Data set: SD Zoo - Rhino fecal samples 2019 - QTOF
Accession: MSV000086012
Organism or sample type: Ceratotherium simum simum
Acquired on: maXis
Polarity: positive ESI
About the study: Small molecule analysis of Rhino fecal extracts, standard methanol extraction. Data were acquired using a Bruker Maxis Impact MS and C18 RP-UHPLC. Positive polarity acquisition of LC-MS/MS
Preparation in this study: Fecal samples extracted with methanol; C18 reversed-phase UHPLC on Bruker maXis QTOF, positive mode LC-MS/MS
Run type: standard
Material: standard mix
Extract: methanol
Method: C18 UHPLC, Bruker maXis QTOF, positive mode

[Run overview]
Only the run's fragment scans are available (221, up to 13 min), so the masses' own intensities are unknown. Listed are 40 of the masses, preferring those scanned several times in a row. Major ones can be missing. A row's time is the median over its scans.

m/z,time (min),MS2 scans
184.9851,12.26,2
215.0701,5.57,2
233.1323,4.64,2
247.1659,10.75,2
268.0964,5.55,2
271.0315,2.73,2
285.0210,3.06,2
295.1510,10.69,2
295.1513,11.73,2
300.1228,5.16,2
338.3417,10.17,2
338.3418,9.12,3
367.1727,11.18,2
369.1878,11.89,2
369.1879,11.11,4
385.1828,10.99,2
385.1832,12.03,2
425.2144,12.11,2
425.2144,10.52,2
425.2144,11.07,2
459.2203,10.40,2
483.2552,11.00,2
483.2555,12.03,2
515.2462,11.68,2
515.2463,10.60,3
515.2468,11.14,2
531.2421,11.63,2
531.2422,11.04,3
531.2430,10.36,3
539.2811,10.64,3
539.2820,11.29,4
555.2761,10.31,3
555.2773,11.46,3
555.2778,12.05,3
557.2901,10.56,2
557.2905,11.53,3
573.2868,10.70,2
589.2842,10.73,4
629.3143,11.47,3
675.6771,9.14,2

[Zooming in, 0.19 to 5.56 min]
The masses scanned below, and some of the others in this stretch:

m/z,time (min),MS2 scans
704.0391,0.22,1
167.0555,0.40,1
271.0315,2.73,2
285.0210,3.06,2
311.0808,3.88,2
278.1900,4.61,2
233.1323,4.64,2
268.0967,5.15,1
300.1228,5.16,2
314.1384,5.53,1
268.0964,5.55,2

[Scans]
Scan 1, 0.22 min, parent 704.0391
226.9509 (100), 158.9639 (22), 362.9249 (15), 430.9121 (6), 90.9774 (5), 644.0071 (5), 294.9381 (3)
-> C18H21F3N3O21S+ fits the precursor's mass; [M+H]+ of C18H20F3N3O21S. Structure not assigned.

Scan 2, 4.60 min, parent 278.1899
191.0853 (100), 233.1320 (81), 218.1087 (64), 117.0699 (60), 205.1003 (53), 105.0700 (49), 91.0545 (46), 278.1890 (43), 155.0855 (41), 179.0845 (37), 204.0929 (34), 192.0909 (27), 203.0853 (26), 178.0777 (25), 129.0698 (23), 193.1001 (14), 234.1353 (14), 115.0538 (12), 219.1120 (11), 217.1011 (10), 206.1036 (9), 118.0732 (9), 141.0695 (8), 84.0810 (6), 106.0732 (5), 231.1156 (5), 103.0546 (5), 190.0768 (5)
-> Composition C20H24N+; not identified further. Class: Dibenzocycloheptenes.
Peak formulas, by exact mass: 84.0810 C5H10N+ | 91.0545 C7H7+ | 103.0546 C8H7+ | 105.0700 C8H9+ | 115.0538 C9H7+ | 117.0699 C9H9+ | 129.0698 C10H9+ | 141.0695 C11H9+ | 155.0855 C12H11+ | 191.0853 C15H11+ | 193.1001 C15H13+ | 205.1003 C16H13+ | 233.1320 C18H17+ | 278.1890 C20H24N+ precursor

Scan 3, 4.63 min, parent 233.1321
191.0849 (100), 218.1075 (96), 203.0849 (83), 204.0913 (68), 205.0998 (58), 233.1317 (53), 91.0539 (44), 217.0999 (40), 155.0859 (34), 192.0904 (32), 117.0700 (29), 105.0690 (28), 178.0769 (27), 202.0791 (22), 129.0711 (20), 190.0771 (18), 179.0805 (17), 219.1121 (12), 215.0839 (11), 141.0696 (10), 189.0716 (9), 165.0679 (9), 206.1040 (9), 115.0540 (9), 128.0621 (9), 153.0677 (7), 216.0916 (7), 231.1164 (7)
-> Composition C18H17+; not identified further. Class: Dibenzocycloheptenes.
Peak formulas, by exact mass: 91.0539 C7H7+ | 105.0690 C8H9+ | 115.0540 C9H7+ | 117.0700 C9H9+ | 129.0711 C10H9+ | 141.0696 C11H9+ | 155.0859 C12H11+ | 191.0849 C15H11+ | 203.0849 C16H11+ | 205.0998 C16H13+ | 217.0999 C17H13+ | 233.1317 C18H17+ precursor

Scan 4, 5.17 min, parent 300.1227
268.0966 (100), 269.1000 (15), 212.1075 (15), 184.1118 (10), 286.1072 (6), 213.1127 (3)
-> C17H18NO4+; most likely C17H17NO4 as [M+H]+. No structure assigned. Class: Coumarins and derivatives.
Chance of each structure for C17H17NO4 [M+H]+: COC(=O)c1cc2cc3c4c(c2oc1=O)CCCN4CCC3 (in silico), p=0.20 | not listed, p=0.80
Peak formulas, by exact mass: 184.1118 C13H14N+ | 212.1075 C14H14NO+ | 268.0966 C16H14NO3+ | 286.1072 C16H16NO4+

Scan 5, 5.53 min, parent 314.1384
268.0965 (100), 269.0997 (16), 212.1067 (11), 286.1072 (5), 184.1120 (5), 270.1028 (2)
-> Best structure, with high confidence: Coumarin 314, CCOC(=O)c1cc2cc3c4c(c2oc1=O)CCCN4CCC3 (C18H19NO4, [M+H]+). Class: Coumarins and derivatives.
Chance of each structure for C18H19NO4 [M+H]+: Coumarin 314, CCOC(=O)c1cc2cc3c4c(c2oc1=O)CCCN4CCC3, p=0.90 | not listed, p=0.10
Peak formulas, by exact mass: 184.1120 C13H14N+ | 212.1067 C14H14NO+ | 268.0965 C16H14NO3+ | 286.1072 C16H16NO4+

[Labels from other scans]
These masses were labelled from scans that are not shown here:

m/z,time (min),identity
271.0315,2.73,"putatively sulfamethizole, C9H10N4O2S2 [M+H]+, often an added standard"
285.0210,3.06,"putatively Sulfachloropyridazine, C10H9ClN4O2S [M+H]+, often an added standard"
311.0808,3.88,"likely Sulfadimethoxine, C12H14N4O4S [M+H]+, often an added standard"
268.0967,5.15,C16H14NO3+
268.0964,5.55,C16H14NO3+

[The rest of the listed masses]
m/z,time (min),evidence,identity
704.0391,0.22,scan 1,probably C18H20F3N3O21S [M+H]+
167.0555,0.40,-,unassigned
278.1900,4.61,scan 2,C20H24N+
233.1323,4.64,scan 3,C18H17+
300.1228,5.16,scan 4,probably C17H17NO4 [M+H]+
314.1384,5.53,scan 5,"Coumarin 314, C18H19NO4 [M+H]+, usually a lab contaminant"